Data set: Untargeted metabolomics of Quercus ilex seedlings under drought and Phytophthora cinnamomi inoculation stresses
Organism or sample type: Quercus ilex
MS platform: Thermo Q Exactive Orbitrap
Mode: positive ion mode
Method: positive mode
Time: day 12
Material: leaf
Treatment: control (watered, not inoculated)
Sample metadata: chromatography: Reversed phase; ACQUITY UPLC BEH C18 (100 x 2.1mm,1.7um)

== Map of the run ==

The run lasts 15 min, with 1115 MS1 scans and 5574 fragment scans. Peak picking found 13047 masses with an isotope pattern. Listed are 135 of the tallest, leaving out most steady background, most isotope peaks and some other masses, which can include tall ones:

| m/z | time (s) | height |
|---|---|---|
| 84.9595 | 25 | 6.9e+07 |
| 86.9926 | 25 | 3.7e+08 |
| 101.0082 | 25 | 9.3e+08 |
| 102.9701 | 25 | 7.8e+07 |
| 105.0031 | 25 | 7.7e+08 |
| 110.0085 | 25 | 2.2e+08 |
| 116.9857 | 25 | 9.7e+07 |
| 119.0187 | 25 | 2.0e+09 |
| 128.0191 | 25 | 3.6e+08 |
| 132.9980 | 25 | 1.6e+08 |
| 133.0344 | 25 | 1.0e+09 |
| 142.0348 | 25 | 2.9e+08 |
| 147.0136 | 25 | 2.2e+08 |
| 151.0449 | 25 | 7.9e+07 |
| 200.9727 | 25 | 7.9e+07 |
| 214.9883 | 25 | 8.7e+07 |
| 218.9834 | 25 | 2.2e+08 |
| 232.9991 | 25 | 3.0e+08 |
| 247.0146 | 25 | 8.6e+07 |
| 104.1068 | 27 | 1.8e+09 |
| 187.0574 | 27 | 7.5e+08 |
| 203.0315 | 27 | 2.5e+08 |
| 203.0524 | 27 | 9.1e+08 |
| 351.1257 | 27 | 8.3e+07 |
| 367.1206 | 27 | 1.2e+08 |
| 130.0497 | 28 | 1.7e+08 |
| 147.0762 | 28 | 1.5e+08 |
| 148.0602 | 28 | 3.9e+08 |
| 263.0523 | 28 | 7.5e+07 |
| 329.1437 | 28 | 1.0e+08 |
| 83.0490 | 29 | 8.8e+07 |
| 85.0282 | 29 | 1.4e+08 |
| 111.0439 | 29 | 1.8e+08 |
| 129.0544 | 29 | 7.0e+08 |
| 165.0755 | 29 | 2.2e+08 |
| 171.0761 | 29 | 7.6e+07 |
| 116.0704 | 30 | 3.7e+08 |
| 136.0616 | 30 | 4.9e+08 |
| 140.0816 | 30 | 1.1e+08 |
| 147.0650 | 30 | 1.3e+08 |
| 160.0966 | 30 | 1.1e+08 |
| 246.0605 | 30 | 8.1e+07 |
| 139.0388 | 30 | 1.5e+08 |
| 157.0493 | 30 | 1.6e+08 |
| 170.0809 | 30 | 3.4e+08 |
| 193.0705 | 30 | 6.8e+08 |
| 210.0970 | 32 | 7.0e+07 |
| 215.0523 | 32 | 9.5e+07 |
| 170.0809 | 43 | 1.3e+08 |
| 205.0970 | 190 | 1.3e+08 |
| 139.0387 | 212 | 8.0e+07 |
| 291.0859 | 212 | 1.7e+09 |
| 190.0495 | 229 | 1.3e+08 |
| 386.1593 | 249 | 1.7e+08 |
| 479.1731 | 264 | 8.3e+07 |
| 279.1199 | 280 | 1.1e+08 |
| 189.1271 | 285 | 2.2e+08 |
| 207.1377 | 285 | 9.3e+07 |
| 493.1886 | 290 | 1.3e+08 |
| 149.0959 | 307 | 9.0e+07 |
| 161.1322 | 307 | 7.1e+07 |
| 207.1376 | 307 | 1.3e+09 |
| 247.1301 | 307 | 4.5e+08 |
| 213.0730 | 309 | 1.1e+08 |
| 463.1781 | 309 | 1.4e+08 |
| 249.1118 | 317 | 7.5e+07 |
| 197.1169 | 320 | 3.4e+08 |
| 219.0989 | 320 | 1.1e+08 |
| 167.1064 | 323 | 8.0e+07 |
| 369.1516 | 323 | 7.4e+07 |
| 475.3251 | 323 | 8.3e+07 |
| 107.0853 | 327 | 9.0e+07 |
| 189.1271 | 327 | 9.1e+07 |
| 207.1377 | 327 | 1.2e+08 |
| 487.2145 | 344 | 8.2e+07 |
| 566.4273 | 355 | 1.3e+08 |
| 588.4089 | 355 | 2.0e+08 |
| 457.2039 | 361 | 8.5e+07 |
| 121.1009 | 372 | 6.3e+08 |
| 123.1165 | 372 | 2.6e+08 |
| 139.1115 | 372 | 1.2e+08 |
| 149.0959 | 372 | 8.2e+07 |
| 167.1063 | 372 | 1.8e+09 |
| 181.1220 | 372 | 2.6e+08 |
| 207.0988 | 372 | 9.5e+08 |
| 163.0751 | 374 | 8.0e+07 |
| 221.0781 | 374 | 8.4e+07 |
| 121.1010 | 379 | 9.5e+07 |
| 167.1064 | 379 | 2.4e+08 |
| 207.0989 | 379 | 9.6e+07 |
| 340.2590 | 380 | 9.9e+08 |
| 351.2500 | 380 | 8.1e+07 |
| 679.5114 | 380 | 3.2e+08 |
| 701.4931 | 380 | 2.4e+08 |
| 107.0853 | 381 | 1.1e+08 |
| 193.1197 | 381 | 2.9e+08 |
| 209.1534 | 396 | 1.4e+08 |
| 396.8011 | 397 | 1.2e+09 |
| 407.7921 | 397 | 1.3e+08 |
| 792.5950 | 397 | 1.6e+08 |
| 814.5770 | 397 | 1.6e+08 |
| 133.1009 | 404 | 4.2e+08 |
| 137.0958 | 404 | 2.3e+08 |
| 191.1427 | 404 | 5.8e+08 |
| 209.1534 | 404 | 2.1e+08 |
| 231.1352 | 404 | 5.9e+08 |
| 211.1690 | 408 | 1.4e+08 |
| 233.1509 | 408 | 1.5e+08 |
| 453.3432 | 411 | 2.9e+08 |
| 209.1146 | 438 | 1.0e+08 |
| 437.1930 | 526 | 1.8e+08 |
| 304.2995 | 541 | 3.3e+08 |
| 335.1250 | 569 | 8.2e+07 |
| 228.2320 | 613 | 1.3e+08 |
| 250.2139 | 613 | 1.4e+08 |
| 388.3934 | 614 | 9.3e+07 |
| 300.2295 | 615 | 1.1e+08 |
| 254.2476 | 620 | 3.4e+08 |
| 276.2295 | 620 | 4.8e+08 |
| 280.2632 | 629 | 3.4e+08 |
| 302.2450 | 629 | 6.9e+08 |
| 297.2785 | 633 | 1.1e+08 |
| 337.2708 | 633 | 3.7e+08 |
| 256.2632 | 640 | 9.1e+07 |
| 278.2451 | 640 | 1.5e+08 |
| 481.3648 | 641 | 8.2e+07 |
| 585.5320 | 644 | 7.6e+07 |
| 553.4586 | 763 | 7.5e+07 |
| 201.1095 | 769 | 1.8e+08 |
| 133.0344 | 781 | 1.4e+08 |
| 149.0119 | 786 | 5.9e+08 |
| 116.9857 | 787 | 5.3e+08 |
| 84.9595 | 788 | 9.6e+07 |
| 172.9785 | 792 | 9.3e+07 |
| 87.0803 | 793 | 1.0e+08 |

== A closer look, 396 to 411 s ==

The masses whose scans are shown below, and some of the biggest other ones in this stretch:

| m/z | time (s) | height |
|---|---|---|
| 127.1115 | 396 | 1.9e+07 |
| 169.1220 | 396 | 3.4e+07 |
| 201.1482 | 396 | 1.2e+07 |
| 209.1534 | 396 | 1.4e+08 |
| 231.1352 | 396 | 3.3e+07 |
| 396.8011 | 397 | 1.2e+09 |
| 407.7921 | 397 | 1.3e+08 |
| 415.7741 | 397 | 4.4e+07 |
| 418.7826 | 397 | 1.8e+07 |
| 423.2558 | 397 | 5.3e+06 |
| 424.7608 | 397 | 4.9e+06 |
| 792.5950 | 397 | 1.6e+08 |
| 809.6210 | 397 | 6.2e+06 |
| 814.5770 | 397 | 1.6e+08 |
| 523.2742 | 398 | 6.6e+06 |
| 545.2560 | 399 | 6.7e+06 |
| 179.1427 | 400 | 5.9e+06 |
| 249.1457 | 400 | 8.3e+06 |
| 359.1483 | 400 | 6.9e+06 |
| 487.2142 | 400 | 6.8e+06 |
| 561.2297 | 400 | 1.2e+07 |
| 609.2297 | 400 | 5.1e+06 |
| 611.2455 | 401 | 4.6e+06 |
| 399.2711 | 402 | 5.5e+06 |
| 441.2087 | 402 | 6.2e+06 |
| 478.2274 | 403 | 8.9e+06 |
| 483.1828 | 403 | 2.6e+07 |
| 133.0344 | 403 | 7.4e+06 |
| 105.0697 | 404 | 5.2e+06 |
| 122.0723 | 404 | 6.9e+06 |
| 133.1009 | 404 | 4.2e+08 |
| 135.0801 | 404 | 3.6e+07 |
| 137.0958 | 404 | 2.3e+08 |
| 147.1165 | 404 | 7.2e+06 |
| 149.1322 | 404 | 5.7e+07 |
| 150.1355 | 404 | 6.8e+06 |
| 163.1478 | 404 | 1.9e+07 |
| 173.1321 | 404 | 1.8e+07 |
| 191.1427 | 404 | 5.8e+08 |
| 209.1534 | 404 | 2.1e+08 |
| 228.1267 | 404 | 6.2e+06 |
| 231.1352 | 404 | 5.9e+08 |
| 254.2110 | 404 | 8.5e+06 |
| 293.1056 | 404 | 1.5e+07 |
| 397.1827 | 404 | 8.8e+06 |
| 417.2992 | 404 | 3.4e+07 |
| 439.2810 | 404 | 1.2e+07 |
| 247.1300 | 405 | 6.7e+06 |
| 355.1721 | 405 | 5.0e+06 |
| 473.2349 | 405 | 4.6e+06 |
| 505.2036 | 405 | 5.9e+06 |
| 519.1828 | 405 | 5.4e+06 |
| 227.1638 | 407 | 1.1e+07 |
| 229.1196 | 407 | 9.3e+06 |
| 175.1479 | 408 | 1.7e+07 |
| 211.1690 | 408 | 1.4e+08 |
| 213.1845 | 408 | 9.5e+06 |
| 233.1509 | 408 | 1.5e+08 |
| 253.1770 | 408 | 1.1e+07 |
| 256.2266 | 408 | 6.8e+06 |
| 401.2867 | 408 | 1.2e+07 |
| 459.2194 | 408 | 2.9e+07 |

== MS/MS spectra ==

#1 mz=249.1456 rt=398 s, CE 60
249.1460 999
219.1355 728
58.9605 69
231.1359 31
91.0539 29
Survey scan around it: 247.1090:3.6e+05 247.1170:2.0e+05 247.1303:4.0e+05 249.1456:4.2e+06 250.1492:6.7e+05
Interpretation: Ion C13H22NaO3+, likely [M+Na]+ of C13H22O3; structure open. Another ion of the same compound would help confirm this.
Peak formulas, by exact mass:
  249.1460 C13H22NaO3+ precursor
  231.1359 C13H20NaO2+ loss of H2O
  219.1355 C12H20NaO2+ loss of CH2O
  91.0539 C7H7+

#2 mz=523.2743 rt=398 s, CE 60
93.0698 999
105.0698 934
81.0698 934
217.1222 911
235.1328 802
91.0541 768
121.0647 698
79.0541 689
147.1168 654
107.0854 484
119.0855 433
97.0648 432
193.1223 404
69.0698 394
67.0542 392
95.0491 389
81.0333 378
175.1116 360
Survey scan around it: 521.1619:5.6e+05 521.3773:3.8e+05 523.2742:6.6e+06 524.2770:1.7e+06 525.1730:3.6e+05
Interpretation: Best ion formula, uncertain: C24H43O12+.
Peak formulas, by exact mass:
  235.1328 C14H19O3+
  217.1222 C14H17O2+
  193.1223 C12H17O2+
  175.1116 C12H15O+
  147.1168 C11H15+
  121.0647 C8H9O+
  119.0855 C9H11+
  107.0854 C8H11+
  105.0698 C8H9+
  97.0648 C6H9O+
  95.0491 C6H7O+
  93.0698 C7H9+
  91.0541 C7H7+
  81.0698 C6H9+
  81.0333 C5H5O+
  79.0541 C6H7+
  69.0698 C5H9+
  67.0542 C5H7+

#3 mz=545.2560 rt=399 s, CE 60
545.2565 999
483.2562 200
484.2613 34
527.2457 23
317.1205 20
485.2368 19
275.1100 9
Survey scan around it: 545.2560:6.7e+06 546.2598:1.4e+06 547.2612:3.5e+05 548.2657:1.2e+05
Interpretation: Best ion formula, uncertain: C24H42NaO12+.
Peak formulas, by exact mass:
  545.2565 C24H42NaO12+ precursor
  527.2457 C24H40NaO11+ loss of H2O
  485.2368 C24H37O10+
  483.2562 C23H40NaO9+ loss of CH2O3
  317.1205 C12H22NaO8+
  275.1100 C10H20NaO7+

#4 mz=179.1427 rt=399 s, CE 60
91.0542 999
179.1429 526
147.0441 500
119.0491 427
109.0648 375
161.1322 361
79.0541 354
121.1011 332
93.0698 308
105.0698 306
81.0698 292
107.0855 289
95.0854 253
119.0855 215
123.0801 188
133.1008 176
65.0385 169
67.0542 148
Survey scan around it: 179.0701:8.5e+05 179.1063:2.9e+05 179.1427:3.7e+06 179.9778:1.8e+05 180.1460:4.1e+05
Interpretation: Ion formula C12H19O+; adduct and structure open.
Peak formulas, by exact mass:
  179.1429 C12H19O+ precursor
  161.1322 C12H17+ loss of H2O
  133.1008 C10H13+ loss of C2H6O
  123.0801 C8H11O+ loss of C4H8
  121.1011 C9H13+ loss of C3H6O
  119.0855 C9H11+ loss of C3H8O
  109.0648 C7H9O+ loss of C5H10
  107.0855 C8H11+ loss of C4H8O
  105.0698 C8H9+ loss of C4H10O
  95.0854 C7H11+ loss of C5H8O
  93.0698 C7H9+ loss of C5H10O
  91.0542 C7H7+ loss of C5H12O
  81.0698 C6H9+ loss of C6H10O
  79.0541 C6H7+
  67.0542 C5H7+
  65.0385 C5H5+

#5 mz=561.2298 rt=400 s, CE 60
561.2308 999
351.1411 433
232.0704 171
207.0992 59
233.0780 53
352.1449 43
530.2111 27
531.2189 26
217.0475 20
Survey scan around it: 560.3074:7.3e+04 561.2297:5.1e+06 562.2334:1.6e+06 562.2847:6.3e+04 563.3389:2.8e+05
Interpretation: Ion C27H38NaO11+, likely [M+Na]+ of C27H38O11; structure open.
Peak formulas, by exact mass:
  561.2308 C27H38NaO11+ precursor
  531.2189 C26H36NaO10+ loss of CH2O
  351.1411 C16H24NaO7+
  233.0780 C11H14NaO4+
  232.0704 C11H13NaO4+•
  217.0475 C10H10NaO4+
  207.0992 C10H16NaO3+
Structure candidates for C27H38O11 [M+Na]+, most likely first:
  11% C=CC(C)(O)CCC=C(C)C(=O)OCC1OC(Oc2c(OC)cc(C=CCO)cc2OC)C(O)C(O)C1O (in silico)
  9% COc1cc(C=CCO)cc(OC)c1OC1OC(COC(=O)C2=CCC(C(C)(C)O)CC2)C(O)C(O)C1O (in silico)
  80% other

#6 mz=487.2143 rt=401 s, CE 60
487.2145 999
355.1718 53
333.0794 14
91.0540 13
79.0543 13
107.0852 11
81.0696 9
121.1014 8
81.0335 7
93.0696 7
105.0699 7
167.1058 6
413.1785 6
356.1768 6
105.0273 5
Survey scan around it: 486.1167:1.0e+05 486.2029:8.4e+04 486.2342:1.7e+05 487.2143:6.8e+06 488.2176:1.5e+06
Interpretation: Ion C21H36NaO11+, likely [M+Na]+ of C21H36O11; structure open.
Peak formulas, by exact mass:
  487.2145 C21H36NaO11+ precursor
  413.1785 C18H30NaO9+ loss of C3H6O2
  355.1718 C16H28NaO7+
  333.0794 C11H18NaO10+
  167.1058 C10H15O2+
  121.1014 C9H13+
  107.0852 C8H11+
  105.0699 C8H9+
  93.0696 C7H9+
  91.0540 C7H7+
  81.0696 C6H9+
  81.0335 C5H5O+
  79.0543 C6H7+

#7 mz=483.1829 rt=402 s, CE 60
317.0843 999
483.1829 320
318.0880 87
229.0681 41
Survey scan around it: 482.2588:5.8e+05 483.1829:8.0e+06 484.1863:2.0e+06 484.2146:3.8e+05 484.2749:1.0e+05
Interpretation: Ion C21H32NaO11+, likely [M+Na]+ of C21H32O11; structure open.
Peak formulas, by exact mass:
  483.1829 C21H32NaO11+ precursor
  317.0843 C11H18NaO9+
  229.0681 C8H14NaO6+
Structure candidates for C21H32O11 [M+Na]+, most likely first:
  16% C=C(C)C1CC=C(C(=O)OC2OC(COC3OCC(O)C(O)C3O)C(O)C(O)C2O)CC1
  4% CC1(C)C2CC=C(C(=O)OC3OC(COC4OCC(O)C(O)C4O)C(O)C(O)C3O)C1C2
  80% other

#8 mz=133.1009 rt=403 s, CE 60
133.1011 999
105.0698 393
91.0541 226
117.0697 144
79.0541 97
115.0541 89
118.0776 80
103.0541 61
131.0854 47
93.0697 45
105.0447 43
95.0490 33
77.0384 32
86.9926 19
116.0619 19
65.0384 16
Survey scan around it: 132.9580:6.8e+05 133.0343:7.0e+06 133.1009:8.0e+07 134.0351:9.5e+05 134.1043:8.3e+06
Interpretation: Ion formula C10H13+; adduct and structure open. Class: Benzene and substituted derivatives.
Peak formulas, by exact mass:
  133.1011 C10H13+ precursor
  118.0776 C9H10+•
  117.0697 C9H9+ loss of CH4
  105.0698 C8H9+ loss of C2H4
  103.0541 C8H7+ loss of C2H6
  93.0697 C7H9+ loss of C3H4
  91.0541 C7H7+ loss of C3H6
  79.0541 C6H7+ loss of C4H6
  77.0384 C6H5+ loss of C4H8
  65.0384 C5H5+ loss of C5H8

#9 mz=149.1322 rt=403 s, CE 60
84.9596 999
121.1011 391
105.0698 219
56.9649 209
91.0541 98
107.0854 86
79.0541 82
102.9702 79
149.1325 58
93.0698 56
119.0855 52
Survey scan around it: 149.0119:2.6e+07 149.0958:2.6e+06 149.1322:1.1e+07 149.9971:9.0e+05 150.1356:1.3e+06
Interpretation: Best ion formula, uncertain: C11H17+. Much of the strong signal is not assigned to this ion. The spectrum may be mixed.

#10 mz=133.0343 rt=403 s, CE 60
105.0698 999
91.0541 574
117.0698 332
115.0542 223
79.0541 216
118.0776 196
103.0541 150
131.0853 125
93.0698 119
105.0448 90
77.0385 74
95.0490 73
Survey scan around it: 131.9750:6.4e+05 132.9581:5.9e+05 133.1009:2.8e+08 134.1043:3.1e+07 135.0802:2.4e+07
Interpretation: Likely magnesium adduct ion: MgC3H9O4+. This scan alone may not settle the call. The spectrum may be mixed.

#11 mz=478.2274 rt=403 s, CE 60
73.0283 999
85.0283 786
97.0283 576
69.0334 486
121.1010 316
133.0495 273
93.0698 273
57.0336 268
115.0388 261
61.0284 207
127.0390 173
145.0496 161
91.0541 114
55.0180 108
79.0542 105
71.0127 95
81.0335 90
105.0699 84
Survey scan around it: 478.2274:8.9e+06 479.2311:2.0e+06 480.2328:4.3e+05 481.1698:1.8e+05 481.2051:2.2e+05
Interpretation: Appears at about the same time as scan 7, and together they fit one molecule, C21H32O11, as [M+Na]+ there and [M+NH4]+ here. The ion is then C21H36NO11+.
Peak formulas, by exact mass:
  127.0390 C6H7O3+
  115.0388 C5H7O3+
  105.0699 C8H9+
  97.0283 C5H5O2+
  93.0698 C7H9+
  91.0541 C7H7+
  85.0283 C4H5O2+
  81.0335 C5H5O+
  79.0542 C6H7+
  73.0283 C3H5O2+
  71.0127 C3H3O2+
  69.0334 C4H5O+
  61.0284 C2H5O2+
  57.0336 C3H5O+
  55.0180 C3H3O+

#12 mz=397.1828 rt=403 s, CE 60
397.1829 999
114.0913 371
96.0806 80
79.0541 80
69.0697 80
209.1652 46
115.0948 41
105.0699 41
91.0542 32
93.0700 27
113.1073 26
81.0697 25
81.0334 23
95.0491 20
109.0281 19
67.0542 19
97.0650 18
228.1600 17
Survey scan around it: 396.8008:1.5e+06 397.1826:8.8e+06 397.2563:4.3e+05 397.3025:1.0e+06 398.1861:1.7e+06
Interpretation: By mass alone: 114.0913 C6H12NO+, 113.1073 C6H13N2+, 109.0281 C6H5O2+, 105.0699 C8H9+, 96.0806 C6H10N+, 95.0491 C6H7O+, 93.0700 C7H9+, 91.0542 C7H7+, 81.0697 C6H9+, 81.0334 C5H5O+, 79.0541 C6H7+, 69.0697 C5H9+, 67.0542 C5H7+. Tentative formulas, best first: C16H25N6O6+, score 0.27. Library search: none.

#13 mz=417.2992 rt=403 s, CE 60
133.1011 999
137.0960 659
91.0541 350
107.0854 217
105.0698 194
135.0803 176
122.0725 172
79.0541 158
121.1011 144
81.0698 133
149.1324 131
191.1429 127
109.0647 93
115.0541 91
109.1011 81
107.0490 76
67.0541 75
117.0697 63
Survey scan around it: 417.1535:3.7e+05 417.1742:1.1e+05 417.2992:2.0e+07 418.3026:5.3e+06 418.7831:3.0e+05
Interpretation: Ion formula C26H41O4+; adduct and structure open.
Peak formulas, by exact mass:
  191.1429 C13H19O+
  149.1324 C11H17+
  137.0960 C9H13O+
  135.0803 C9H11O+
  133.1011 C10H13+
  122.0725 C8H10O+•
  121.1011 C9H13+
  117.0697 C9H9+
  115.0541 C9H7+
  109.1011 C8H13+
  109.0647 C7H9O+
  107.0854 C8H11+
  107.0490 C7H7O+
  105.0698 C8H9+
  91.0541 C7H7+
  81.0698 C6H9+
  79.0541 C6H7+
  67.0541 C5H7+

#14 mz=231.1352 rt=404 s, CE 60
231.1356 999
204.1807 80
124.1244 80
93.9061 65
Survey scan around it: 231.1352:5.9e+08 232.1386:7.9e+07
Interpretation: Ion formula C13H20NaO2+; adduct and structure open. Another ion of the same compound would help confirm this.

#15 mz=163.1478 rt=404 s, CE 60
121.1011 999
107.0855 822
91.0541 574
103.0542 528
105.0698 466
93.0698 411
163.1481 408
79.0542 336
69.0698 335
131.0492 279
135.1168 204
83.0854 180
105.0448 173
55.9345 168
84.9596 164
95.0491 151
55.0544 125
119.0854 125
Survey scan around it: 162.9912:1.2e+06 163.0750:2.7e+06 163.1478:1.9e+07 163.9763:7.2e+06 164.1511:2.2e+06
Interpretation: Ion formula C12H19+; adduct and structure open.
Peak formulas, by exact mass:
  163.1481 C12H19+ precursor
  135.1168 C10H15+ loss of C2H4
  121.1011 C9H13+ loss of C3H6
  119.0854 C9H11+ loss of C3H8
  107.0855 C8H11+ loss of C4H8
  105.0698 C8H9+ loss of C4H10
  93.0698 C7H9+ loss of C5H10
  91.0541 C7H7+ loss of C5H12
  83.0854 C6H11+ loss of C6H8
  79.0542 C6H7+ loss of C6H12
  69.0698 C5H9+ loss of C7H10
  55.0544 C4H7+

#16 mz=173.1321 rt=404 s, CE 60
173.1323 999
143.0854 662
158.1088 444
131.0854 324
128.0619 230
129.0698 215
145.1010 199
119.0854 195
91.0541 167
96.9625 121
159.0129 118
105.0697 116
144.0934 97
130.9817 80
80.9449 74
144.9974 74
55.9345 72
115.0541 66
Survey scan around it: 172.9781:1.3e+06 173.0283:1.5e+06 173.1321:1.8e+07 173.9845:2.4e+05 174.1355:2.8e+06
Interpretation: Ion formula C13H17+; adduct and structure open.
Peak formulas, by exact mass:
  173.1323 C13H17+ precursor
  158.1088 C12H14+•
  145.1010 C11H13+ loss of C2H4
  144.0934 C11H12+•
  143.0854 C11H11+ loss of C2H6
  131.0854 C10H11+ loss of C3H6
  129.0698 C10H9+ loss of C3H8
  119.0854 C9H11+ loss of C4H6
  115.0541 C9H7+ loss of C4H10
  105.0697 C8H9+ loss of C5H8
  91.0541 C7H7+ loss of C6H10

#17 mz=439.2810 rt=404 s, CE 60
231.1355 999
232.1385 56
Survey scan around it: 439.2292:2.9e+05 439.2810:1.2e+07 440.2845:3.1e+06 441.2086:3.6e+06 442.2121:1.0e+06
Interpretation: Elutes with scan 14, and together they fit one molecule, C13H20O2, as [M+Na]+ there and [2M+Na]+ here. The ion is then C26H40NaO4+.
Peak formulas, by exact mass:
  231.1355 C13H20NaO2+

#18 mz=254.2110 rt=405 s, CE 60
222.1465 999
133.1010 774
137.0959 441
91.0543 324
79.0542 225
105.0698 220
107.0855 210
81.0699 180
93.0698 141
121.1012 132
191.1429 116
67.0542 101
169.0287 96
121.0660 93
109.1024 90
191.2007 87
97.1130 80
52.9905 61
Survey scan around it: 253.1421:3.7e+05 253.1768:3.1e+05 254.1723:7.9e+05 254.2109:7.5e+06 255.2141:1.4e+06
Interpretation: Best ion formula, uncertain: C15H28NO2+.
Peak formulas, by exact mass:
  191.1429 C13H19O+
  137.0959 C9H13O+
  133.1010 C10H13+
  121.1012 C9H13+
  107.0855 C8H11+
  105.0698 C8H9+
  93.0698 C7H9+
  91.0543 C7H7+
  81.0699 C6H9+
  79.0542 C6H7+
  67.0542 C5H7+

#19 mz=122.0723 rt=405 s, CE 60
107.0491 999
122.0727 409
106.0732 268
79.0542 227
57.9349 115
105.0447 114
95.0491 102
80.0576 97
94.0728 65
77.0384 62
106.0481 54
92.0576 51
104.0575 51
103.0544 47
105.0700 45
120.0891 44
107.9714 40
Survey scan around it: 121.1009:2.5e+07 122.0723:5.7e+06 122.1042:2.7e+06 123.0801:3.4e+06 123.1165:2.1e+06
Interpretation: Elutes with scan 13, which has this ion among its fragments, so it may be a piece broken off in the ion source. From this scan alone: Neutral losses: NH3 to 105.0447. By mass alone: 107.0491 C7H7O+, 105.0447 C6H5N2+, 95.0491 C6H7O+, 79.0542 C6H7+, 77.0384 C6H5+. No formula scored well. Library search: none.

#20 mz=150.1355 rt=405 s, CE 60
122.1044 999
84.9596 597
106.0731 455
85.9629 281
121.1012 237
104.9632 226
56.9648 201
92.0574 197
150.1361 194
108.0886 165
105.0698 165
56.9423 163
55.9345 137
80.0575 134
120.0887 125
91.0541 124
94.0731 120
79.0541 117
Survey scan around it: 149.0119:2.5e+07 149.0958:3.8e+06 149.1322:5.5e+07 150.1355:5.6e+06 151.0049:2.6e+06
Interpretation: Best ion formula, uncertain: C11H17+. The selected precursor is its M+1 isotope peak.

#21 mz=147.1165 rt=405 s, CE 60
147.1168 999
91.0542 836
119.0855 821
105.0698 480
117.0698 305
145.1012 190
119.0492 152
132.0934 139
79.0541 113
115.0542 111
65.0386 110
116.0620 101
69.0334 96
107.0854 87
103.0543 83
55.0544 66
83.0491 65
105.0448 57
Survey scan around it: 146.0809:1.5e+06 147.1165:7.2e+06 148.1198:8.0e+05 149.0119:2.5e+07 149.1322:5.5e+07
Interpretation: Ion formula C11H15+; adduct and structure open.
Peak formulas, by exact mass:
  147.1168 C11H15+ precursor
  132.0934 C10H12+•
  119.0855 C9H11+ loss of C2H4
  117.0698 C9H9+ loss of C2H6
  107.0854 C8H11+ loss of C3H4
  105.0698 C8H9+ loss of C3H6
  103.0543 C8H7+ loss of C3H8
  91.0542 C7H7+ loss of C4H8
  79.0541 C6H7+ loss of C5H8
  65.0386 C5H5+ loss of C6H10
  55.0544 C4H7+ loss of C7H8

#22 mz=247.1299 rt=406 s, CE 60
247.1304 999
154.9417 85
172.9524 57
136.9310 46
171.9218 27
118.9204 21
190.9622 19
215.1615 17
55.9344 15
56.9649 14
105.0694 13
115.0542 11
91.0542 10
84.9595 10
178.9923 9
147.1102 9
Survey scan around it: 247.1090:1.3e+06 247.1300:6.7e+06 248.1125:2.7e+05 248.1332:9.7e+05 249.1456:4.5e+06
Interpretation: Likely inorganic or metal-containing ion.

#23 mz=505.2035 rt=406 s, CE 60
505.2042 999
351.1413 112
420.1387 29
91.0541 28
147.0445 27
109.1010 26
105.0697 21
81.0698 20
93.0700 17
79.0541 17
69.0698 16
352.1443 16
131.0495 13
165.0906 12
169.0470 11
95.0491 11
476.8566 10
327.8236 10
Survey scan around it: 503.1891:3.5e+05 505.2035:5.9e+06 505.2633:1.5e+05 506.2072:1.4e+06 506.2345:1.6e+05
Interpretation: Best ion formula, uncertain: C24H34NaO10+.
Peak formulas, by exact mass:
  505.2042 C24H34NaO10+ precursor
  420.1387 C19H25NaO9+•
  351.1413 C16H24NaO7+
  169.0470 C6H10NaO4+
  165.0906 C10H13O2+
  147.0445 C9H7O2+
  131.0495 C9H7O+
  109.1010 C8H13+
  105.0697 C8H9+
  95.0491 C6H7O+
  93.0700 C7H9+
  91.0541 C7H7+
  81.0698 C6H9+
  79.0541 C6H7+
  69.0698 C5H9+

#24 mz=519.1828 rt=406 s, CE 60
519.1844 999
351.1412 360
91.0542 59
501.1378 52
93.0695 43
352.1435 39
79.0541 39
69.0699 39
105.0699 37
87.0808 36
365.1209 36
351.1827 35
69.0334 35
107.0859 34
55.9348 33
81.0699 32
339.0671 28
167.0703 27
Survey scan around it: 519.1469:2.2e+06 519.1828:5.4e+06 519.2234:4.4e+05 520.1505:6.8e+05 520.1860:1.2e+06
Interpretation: Best ion formula, uncertain: C24H32NaO11+.
Peak formulas, by exact mass:
  519.1844 C24H32NaO11+ precursor
  365.1209 C16H22NaO8+
  351.1412 C16H24NaO7+
  167.0703 C9H11O3+
  107.0859 C8H11+
  105.0699 C8H9+
  93.0695 C7H9+
  91.0542 C7H7+
  87.0808 C5H11O+
  81.0699 C6H9+
  79.0541 C6H7+
  69.0699 C5H9+
  69.0334 C4H5O+

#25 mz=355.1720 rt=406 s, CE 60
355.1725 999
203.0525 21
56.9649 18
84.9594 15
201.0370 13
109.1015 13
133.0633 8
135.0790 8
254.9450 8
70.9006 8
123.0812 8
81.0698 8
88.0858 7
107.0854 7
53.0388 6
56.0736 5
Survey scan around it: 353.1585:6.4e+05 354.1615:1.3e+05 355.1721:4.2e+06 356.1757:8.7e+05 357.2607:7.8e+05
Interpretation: Ion formula C16H28NaO7+; adduct and structure open. Another ion of the same compound would help confirm this.

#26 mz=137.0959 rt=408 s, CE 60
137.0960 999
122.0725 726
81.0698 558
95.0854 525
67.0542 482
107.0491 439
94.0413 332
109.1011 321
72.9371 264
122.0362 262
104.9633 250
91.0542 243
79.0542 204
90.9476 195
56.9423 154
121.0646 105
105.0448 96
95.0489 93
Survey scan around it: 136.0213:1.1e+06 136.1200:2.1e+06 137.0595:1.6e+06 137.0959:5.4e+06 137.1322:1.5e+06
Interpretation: Ion formula C9H13O+; adduct and structure open.
Peak formulas, by exact mass:
  137.0960 C9H13O+ precursor
  122.0725 C8H10O+•
  121.0646 C8H9O+ loss of CH4
  109.1011 C8H13+ loss of CO
  107.0491 C7H7O+ loss of C2H6
  95.0854 C7H11+ loss of C2H2O
  95.0489 C6H7O+ loss of C3H6
  94.0413 C6H6O+•
  91.0542 C7H7+ loss of C2H6O
  81.0698 C6H9+ loss of C3H4O
  79.0542 C6H7+ loss of C3H6O
  67.0542 C5H7+ loss of C4H6O

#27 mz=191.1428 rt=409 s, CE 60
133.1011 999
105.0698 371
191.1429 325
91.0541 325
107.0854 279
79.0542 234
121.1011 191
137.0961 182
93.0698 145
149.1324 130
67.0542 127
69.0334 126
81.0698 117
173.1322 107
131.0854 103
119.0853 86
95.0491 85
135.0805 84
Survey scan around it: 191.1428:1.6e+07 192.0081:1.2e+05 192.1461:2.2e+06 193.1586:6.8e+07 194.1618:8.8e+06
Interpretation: Ion formula C13H19O+; adduct and structure open.
Peak formulas, by exact mass:
  191.1429 C13H19O+ precursor
  173.1322 C13H17+ loss of H2O
  149.1324 C11H17+ loss of C2H2O
  137.0961 C9H13O+ loss of C4H6
  135.0805 C9H11O+ loss of C4H8
  133.1011 C10H13+ loss of C3H6O
  131.0854 C10H11+ loss of C3H8O
  121.1011 C9H13+ loss of C4H6O
  119.0853 C9H11+ loss of C4H8O
  107.0854 C8H11+ loss of C5H8O
  105.0698 C8H9+ loss of C5H10O
  95.0491 C6H7O+ loss of C7H12
  93.0698 C7H9+ loss of C6H10O
  91.0541 C7H7+
  81.0698 C6H9+
  79.0542 C6H7+
  69.0334 C4H5O+
  67.0542 C5H7+

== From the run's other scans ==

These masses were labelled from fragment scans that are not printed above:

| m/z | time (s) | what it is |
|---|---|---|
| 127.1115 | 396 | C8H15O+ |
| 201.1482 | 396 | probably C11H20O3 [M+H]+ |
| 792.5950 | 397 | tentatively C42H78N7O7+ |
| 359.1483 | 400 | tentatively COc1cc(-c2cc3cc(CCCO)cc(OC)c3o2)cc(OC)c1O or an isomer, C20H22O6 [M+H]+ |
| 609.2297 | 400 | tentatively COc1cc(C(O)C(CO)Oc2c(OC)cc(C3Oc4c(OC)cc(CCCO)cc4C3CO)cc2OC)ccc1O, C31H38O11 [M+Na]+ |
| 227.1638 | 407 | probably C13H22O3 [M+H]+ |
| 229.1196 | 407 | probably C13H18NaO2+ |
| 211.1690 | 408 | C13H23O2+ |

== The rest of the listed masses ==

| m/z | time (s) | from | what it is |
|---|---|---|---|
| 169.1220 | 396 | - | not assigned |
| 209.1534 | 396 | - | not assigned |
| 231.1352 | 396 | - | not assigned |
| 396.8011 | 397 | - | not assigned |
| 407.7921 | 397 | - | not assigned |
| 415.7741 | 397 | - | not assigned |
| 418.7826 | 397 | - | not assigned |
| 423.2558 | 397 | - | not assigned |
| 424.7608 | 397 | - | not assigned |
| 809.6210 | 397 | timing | probably [M+NH4]+ of the molecule that gives 792.5950 (tentatively C42H77N7O7) |
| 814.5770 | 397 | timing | probably [M+Na]+ of the molecule that gives 792.5950 (tentatively C42H77N7O7) |
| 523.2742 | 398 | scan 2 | tentatively C24H43O12+ |
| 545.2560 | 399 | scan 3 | tentatively C24H42NaO12+ |
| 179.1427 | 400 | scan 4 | C12H19O+ |
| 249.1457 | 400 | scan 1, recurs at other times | probably C13H22O3 [M+Na]+ (perhaps background, or a peak's tail) |
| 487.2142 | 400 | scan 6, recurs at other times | probably C21H36O11 [M+Na]+ (perhaps background, or a peak's tail) |
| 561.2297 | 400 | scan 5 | probably C27H38O11 [M+Na]+ |
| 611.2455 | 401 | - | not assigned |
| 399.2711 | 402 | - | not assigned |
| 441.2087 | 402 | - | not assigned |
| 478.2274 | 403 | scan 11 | probably C21H32O11 [M+NH4]+ |
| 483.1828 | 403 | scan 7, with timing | probably [M+Na]+ of the molecule that gives 478.2274 (C21H32O11) |
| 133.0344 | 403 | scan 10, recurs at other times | probably a magnesium adduct ion (perhaps background, or a peak's tail) |
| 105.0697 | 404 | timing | probably an in-source fragment of the molecule that gives 133.1009 (C10H13+) |
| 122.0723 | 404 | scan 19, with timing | probably an in-source fragment of the molecule that gives 417.2992 (C26H41O4+) |
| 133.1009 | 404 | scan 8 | C10H13+ |
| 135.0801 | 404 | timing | probably an in-source fragment of the molecule that gives 417.2992 (C26H41O4+) |
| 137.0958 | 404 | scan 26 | C9H13O+ |
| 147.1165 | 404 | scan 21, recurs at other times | C11H15+ (perhaps background, or a peak's tail) |
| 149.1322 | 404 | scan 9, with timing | C11H17+, probably an in-source fragment of the molecule that gives 417.2992 (C26H41O4+) |
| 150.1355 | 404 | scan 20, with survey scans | probably an isotope peak of 149.1322 |
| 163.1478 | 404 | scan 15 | C12H19+ |
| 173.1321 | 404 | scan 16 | C13H17+ |
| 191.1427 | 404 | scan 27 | C13H19O+ |
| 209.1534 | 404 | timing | probably [M+H]+ of the molecule that gives 231.1352 (C13H20O2) |
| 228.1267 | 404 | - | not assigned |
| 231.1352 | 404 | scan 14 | probably C13H20NaO2+, which with 209.1534 and 439.2810 fits [M+Na]+ of C13H20O2 |
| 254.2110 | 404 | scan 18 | tentatively C15H28NO2+ |
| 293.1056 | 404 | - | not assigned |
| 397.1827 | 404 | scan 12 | not assigned |
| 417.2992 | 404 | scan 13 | C26H41O4+ |
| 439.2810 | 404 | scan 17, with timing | probably [2M+Na]+ of the molecule that gives 231.1352 (C13H20O2) |
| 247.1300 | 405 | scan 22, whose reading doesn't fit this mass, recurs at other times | not assigned (perhaps background, or a peak's tail) |
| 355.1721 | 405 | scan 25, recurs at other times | probably C16H28NaO7+ (perhaps background, or a peak's tail) |
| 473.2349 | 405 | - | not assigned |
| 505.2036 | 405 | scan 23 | tentatively C24H34NaO10+ |
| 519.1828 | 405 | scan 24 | tentatively C24H32NaO11+ |
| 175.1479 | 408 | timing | probably [M+H-2H2O]+ of the molecule that gives 211.1690 (C13H22O2) |
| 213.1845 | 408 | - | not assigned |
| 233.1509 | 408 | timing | probably [M+Na]+ of the molecule that gives 211.1690 (C13H22O2) |
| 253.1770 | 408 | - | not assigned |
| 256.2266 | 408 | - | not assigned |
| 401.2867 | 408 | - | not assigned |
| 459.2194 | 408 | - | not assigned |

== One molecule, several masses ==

- At 397 s, 3 masses probably come from one molecule, C42H77N7O7: 792.5950 [M+H]+, 814.5770 [M+Na]+ and 809.6210 [M+NH4]+.
- At 403 s, 2 masses probably come from one molecule, C21H32O11: 478.2274 [M+NH4]+ and 483.1828 [M+Na]+.
- At 404 s, 3 masses probably come from one molecule, C13H20O2: 231.1352 [M+Na]+, 209.1534 [M+H]+ and 439.2810 [2M+Na]+.
- At 408 s, 3 masses probably come from one molecule, C13H22O2: 211.1690 [M+H]+, 233.1509 [M+Na]+ and 175.1479 [M+H-2H2O]+.